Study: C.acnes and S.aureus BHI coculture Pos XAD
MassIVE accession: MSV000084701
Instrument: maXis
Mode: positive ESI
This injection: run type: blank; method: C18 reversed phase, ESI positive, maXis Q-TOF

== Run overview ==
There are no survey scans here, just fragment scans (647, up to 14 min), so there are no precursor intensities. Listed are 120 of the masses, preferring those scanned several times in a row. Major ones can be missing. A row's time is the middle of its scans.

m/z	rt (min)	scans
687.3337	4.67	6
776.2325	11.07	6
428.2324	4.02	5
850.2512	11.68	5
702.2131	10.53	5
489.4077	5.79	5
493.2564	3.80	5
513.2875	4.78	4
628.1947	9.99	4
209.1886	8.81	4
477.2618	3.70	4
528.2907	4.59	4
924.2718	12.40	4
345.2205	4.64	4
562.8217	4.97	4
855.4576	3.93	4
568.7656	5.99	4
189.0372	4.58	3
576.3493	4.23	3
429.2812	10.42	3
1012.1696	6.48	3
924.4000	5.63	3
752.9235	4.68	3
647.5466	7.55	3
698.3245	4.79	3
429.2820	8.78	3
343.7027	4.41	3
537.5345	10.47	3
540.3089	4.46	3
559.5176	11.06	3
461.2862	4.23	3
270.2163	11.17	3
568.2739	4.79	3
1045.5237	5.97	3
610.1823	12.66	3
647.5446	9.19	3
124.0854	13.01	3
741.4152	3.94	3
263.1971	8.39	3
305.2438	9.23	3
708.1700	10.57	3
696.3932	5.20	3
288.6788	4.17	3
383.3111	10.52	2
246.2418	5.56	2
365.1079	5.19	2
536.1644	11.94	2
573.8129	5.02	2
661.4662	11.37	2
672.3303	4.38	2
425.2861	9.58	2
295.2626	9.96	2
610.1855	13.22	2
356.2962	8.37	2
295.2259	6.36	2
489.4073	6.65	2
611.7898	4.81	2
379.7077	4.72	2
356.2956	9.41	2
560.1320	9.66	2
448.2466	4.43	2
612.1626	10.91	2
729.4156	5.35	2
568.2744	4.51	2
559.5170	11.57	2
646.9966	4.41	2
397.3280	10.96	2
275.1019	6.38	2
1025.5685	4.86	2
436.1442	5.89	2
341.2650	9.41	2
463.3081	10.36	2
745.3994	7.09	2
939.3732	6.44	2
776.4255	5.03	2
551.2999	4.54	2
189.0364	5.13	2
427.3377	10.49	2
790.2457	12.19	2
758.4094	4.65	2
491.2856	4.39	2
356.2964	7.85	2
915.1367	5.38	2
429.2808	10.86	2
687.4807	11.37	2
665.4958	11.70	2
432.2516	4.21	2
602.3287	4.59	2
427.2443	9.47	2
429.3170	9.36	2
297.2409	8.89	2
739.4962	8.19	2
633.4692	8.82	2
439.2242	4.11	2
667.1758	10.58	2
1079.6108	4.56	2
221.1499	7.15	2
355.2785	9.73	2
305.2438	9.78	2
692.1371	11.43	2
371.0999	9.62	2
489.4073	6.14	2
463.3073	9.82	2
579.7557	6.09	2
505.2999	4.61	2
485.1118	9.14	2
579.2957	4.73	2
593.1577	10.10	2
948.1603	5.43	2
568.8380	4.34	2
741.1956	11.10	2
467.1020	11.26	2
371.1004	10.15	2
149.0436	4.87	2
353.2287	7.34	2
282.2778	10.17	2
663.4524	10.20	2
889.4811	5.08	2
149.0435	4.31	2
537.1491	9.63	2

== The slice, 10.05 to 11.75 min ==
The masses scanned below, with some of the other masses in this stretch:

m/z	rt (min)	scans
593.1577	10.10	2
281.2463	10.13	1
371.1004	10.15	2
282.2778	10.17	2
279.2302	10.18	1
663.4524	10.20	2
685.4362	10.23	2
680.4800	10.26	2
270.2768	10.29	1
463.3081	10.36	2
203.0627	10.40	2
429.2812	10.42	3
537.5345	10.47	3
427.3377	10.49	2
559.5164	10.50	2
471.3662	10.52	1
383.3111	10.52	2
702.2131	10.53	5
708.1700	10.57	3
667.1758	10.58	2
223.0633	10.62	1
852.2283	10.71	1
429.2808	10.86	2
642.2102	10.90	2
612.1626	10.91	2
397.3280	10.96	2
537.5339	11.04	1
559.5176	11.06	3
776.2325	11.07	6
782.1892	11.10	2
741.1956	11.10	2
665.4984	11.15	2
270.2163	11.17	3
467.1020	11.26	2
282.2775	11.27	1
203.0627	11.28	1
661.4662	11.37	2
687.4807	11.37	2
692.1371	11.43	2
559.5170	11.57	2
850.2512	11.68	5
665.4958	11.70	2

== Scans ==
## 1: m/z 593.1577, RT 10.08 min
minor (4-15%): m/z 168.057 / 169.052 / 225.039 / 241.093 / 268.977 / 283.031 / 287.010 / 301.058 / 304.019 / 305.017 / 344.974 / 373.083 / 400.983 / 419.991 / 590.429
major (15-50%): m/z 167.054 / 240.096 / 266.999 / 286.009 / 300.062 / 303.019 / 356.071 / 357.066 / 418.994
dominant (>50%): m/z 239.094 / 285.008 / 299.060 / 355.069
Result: Reads as siloxane background ion. Confidence 0.95.

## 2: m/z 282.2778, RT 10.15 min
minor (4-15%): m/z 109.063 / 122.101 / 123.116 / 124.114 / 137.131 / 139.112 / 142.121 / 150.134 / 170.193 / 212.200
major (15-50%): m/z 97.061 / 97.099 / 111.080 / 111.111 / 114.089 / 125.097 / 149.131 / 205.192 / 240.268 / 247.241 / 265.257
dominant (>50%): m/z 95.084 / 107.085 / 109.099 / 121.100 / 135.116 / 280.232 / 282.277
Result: Composition C18H36NO+; not identified further.

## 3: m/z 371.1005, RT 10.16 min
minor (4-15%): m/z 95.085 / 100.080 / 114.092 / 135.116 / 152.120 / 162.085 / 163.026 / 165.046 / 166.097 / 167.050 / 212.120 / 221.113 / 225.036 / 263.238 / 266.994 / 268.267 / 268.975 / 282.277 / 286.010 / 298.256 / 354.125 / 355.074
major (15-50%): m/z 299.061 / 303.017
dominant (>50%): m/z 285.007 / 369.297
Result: By mass alone: 135.116 C10H15+, 114.092 C6H12NO+, 95.085 C7H11+.

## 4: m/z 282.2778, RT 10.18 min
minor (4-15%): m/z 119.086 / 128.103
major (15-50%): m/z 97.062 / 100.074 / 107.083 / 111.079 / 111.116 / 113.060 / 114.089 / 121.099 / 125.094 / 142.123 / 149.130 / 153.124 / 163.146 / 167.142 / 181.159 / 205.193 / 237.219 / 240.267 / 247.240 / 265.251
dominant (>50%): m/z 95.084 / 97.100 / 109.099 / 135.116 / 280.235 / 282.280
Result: Losses from the precursor: NH3 to 265.251, H2O + NH3 to 247.240, C2H2O to 240.267, C2H7N to 237.219. By mass alone: 111.116 C8H15+, 97.100 C7H13+.

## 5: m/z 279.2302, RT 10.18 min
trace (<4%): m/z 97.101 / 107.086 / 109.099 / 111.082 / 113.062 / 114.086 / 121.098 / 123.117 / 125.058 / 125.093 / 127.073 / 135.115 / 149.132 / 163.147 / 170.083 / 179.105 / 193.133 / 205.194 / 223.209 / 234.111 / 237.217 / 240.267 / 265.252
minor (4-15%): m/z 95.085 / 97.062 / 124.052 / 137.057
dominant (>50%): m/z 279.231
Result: Ion formula probably C18H31O2+. Possibly formed in the source.

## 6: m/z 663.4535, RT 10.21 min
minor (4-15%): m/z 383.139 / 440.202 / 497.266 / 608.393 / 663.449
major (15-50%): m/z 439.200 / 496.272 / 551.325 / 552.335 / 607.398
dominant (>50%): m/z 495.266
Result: Level 2: Tris(2,4-di-tert-butylphenyl)phosphate | C42H63O4P | [M+H]+ | c1(C(C)(C)C)ccc(OP(=O)(Oc2ccc(C(C)(C)C)cc2C(C)(C)C)Oc2ccc(C(C)(C)C)cc2C(C)(C)C)c(C(C)(C)C)c1. Belongs to Organic phosphoric acids and derivatives.
Fragment ions:
  663.449 = precursor
  552.335 = C34H49O4P+•
  551.325 = C34H48O4P+ (C8H16 lost)
  496.272 = C30H41O4P+•
  495.266 = C30H40O4P+ (C12H24 lost)
  439.200 = C26H32O4P+
  383.139 = C22H24O4P+

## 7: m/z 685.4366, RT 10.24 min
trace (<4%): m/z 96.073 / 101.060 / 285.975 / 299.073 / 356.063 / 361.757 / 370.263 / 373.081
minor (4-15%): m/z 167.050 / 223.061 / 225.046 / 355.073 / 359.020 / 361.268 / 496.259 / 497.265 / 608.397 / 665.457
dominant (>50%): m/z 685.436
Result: Appears at about the same time as scan 6, and the two masses fit one molecule, C42H63O4P, as [M+H]+ there and [M+Na]+ here. So this ion is probably C42H63NaO4P+.

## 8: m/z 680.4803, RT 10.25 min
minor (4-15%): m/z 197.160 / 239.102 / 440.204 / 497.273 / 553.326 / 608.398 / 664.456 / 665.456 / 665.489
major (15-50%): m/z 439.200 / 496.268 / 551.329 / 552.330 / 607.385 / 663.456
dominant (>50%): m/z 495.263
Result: Elutes with scan 6, and together they fit one molecule, C42H63O4P, as [M+H]+ there and [M+NH4]+ here. Likely Tris(2,4-di-tert-butylphenyl)phosphate, CC(C)(C)c1ccc(OP(=O)(Oc2ccc(C(C)(C)C)cc2C(C)(C)C)Oc2ccc(C(C)(C)C)cc2C(C)(C)C)c(C(C)(C)C)c1 (C42H63O4P, [M+NH4]+). Confidence 0.80.
Ranked candidates for C42H63O4P [M+NH4]+:
  Tris(2,4-di-tert-butylphenyl)phosphate, CC(C)(C)c1ccc(OP(=O)(Oc2ccc(C(C)(C)C)cc2C(C)(C)C)Oc2ccc(C(C)(C)C)cc2C(C)(C)C)c(C(C)(C)C)c1, p=0.80
  not listed, p=0.20
Fragment ions:
  664.456 = C42H65O4P+•
  608.398 = C38H57O4P+•
  607.385 = C38H56O4P+ (C4H11N lost)
  553.326 = C33H48NO4P+•
  551.329 = C34H48O4P+ (C8H19N lost)
  495.263 = C30H40O4P+ (C12H27N lost)
  439.200 = C26H32O4P+

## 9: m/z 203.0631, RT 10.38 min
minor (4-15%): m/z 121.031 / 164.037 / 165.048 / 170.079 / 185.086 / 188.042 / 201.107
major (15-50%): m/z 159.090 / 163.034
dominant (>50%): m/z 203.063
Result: Ion formula probably C11H11N2S+. A better scan would help confirm this.

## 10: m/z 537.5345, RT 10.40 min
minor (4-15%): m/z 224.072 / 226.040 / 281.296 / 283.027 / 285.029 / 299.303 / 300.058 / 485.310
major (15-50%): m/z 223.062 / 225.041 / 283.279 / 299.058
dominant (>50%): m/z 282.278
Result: Likely formula C34H68N2O2 ([M+H]+, ion C34H69N2O2+). Confidence 0.79.
Ranked candidates for C34H68N2O2 [M+H]+:
  N-[2-(hexadecanoylamino)ethyl]hexadecanamide, CCCCCCCCCCCCCCCC(=O)NCCNC(=O)CCCCCCCCCCCCCCC, p=0.38
  2-hexyl-N-[2-(2-hexyldecanoylamino)ethyl]decanamide, CCCCCCCCC(CCCCCC)C(=O)NCCNC(=O)C(CCCCCC)CCCCCCCC, p=0.04
  not listed, p=0.58
Fragment ions:
  299.303 = C18H39N2O+
  282.278 = C18H36NO+

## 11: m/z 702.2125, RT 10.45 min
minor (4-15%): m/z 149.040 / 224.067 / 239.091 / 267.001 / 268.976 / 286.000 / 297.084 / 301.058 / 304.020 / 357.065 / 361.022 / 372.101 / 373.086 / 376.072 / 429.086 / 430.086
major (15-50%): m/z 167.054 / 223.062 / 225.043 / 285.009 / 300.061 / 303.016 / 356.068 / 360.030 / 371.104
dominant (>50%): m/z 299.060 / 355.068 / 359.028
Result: Reads as siloxane background ion. Confidence 0.95.

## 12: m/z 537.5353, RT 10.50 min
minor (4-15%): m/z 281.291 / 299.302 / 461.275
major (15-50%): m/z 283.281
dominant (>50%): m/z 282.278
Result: Tentatively N-[2-(hexadecanoylamino)ethyl]hexadecanamide, CCCCCCCCCCCCCCCC(=O)NCCNC(=O)CCCCCCCCCCCCCCC or a related isomer (C34H68N2O2, [M+H]+). A better scan would help confirm this. Confidence 0.51.
Fragment ions:
  282.278 = C18H36NO+

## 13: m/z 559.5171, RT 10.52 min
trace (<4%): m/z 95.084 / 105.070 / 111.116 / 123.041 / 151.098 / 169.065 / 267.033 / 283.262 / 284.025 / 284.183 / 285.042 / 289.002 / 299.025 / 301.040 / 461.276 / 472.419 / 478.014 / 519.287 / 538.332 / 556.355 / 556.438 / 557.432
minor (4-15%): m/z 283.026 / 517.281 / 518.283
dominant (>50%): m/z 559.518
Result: Comes out with scan 12, and the two masses fit one molecule, C34H68N2O2, as [M+H]+ there and [M+Na]+ here. So this ion is probably C34H68N2NaO2+.

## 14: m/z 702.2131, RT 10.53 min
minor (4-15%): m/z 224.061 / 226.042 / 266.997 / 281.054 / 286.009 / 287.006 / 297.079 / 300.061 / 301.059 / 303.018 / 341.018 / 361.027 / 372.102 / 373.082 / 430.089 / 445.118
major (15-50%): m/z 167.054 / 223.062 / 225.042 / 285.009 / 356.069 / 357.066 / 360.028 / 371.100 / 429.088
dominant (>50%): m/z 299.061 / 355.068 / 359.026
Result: Reads as siloxane background ion. Confidence 0.95.

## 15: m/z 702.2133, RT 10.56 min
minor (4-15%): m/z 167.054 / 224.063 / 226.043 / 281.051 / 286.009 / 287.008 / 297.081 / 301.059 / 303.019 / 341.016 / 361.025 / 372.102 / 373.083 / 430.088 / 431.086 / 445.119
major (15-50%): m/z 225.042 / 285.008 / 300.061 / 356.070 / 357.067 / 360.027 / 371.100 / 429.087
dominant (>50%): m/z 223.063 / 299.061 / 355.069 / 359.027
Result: Reads as siloxane background ion. Confidence 0.95.

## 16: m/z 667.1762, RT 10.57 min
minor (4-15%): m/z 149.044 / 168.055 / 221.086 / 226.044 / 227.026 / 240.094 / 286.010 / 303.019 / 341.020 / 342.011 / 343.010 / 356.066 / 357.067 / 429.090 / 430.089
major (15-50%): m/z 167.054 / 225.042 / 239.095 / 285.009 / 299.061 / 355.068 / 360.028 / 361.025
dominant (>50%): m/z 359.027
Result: Reads as siloxane background ion. Confidence 0.95.

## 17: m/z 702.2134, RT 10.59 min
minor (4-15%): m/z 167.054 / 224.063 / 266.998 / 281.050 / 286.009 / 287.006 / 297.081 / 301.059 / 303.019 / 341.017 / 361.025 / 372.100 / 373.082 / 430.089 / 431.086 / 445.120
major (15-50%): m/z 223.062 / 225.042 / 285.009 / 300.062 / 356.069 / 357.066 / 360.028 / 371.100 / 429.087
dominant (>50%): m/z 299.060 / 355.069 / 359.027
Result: Reads as siloxane background ion. Confidence 0.95.

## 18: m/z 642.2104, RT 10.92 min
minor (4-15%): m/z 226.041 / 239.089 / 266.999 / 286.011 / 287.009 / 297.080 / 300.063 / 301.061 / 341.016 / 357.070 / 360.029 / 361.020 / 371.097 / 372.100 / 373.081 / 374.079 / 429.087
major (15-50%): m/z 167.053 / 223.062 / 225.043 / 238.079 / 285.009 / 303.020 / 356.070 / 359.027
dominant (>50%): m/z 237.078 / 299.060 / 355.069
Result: Reads as siloxane background ion. Confidence 0.95.

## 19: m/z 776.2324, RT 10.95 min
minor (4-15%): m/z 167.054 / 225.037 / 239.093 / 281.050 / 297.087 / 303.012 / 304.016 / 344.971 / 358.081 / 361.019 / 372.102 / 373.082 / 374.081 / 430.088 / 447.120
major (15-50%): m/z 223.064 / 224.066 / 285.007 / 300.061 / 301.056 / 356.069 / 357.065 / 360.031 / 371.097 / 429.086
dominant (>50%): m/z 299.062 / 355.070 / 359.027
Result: Reads as siloxane background ion. Confidence 0.95.

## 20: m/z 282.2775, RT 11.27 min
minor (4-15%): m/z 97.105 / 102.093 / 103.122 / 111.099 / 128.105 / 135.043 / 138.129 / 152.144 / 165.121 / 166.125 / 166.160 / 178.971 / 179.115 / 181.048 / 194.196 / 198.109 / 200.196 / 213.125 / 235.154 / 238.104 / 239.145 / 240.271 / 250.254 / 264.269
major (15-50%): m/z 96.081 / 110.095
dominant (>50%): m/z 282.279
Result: Ion formula probably C18H36NO+.

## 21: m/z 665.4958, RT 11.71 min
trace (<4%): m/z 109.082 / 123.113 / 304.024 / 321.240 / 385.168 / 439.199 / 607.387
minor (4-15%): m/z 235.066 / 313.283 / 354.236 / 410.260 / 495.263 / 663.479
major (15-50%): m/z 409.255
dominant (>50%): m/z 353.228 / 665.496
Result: Ion formula probably C37H70NaO8+.
Fragment ions:
  665.496 = precursor
  409.255 = C21H38NaO6+
  353.228 = C18H34NaO5+

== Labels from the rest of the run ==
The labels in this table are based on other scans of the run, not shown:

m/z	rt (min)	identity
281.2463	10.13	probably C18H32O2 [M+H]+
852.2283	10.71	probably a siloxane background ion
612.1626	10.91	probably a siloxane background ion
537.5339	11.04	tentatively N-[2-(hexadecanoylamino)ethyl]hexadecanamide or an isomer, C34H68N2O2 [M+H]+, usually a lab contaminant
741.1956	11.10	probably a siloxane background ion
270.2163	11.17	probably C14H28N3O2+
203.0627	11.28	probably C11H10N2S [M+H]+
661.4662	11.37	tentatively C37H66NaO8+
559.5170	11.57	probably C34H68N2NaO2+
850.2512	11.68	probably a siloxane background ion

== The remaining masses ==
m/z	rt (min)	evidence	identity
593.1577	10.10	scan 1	probably a siloxane background ion
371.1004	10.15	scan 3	unlabelled
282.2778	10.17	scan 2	probably C18H36NO+
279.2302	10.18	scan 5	tentatively C18H31O2+
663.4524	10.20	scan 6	putatively Tris(2,4-di-tert-butylphenyl)phosphate, C42H63O4P [M+H]+, usually a lab contaminant
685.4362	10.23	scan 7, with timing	probably [M+Na]+ of the molecule that gives 663.4524 (putatively Tris(2,4-di-tert-butylphenyl)phosphate), usually a lab contaminant
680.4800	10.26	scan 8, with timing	probably [M+NH4]+ of the molecule that gives 663.4524 (putatively Tris(2,4-di-tert-butylphenyl)phosphate), usually a lab contaminant
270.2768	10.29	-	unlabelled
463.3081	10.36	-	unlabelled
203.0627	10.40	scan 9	tentatively C11H11N2S+
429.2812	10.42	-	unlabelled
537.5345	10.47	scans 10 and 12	tentatively N-[2-(hexadecanoylamino)ethyl]hexadecanamide or an isomer, C34H68N2O2 [M+H]+, usually a lab contaminant
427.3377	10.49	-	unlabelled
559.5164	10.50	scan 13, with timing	probably [M+Na]+ of the molecule that gives 537.5345 (tentatively N-[2-(hexadecanoylamino)ethyl]hexadecanamide or an isomer), usually a lab contaminant
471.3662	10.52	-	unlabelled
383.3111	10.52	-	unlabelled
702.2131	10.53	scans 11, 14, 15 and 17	probably a siloxane background ion
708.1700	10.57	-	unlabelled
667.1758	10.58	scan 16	probably a siloxane background ion
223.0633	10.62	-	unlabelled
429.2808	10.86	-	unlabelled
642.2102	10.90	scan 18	probably a siloxane background ion
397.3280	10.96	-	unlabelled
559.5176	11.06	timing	probably [M+Na]+ of the molecule that gives 537.5339 (tentatively N-[2-(hexadecanoylamino)ethyl]hexadecanamide or an isomer), usually a lab contaminant
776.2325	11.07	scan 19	probably a siloxane background ion
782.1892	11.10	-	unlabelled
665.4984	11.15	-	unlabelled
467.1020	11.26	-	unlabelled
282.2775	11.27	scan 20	tentatively C18H36NO+
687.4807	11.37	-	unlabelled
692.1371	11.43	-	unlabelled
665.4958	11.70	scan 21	tentatively C37H70NaO8+

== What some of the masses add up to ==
- At 10.20 min, 3 masses probably come from one molecule, putatively Tris(2,4-di-tert-butylphenyl)phosphate (C42H63O4P), usually a lab contaminant: 663.4524 [M+H]+, 685.4362 [M+Na]+ and 680.4800 [M+NH4]+.
- At 10.47 min, 2 masses probably come from one molecule, tentatively N-[2-(hexadecanoylamino)ethyl]hexadecanamide or an isomer (C34H68N2O2), usually a lab contaminant: 537.5345 [M+H]+ and 559.5164 [M+Na]+.
- At 11.04 min, 2 masses probably come from one molecule, tentatively N-[2-(hexadecanoylamino)ethyl]hexadecanamide or an isomer (C34H68N2O2), usually a lab contaminant: 537.5339 [M+H]+ and 559.5176 [M+Na]+.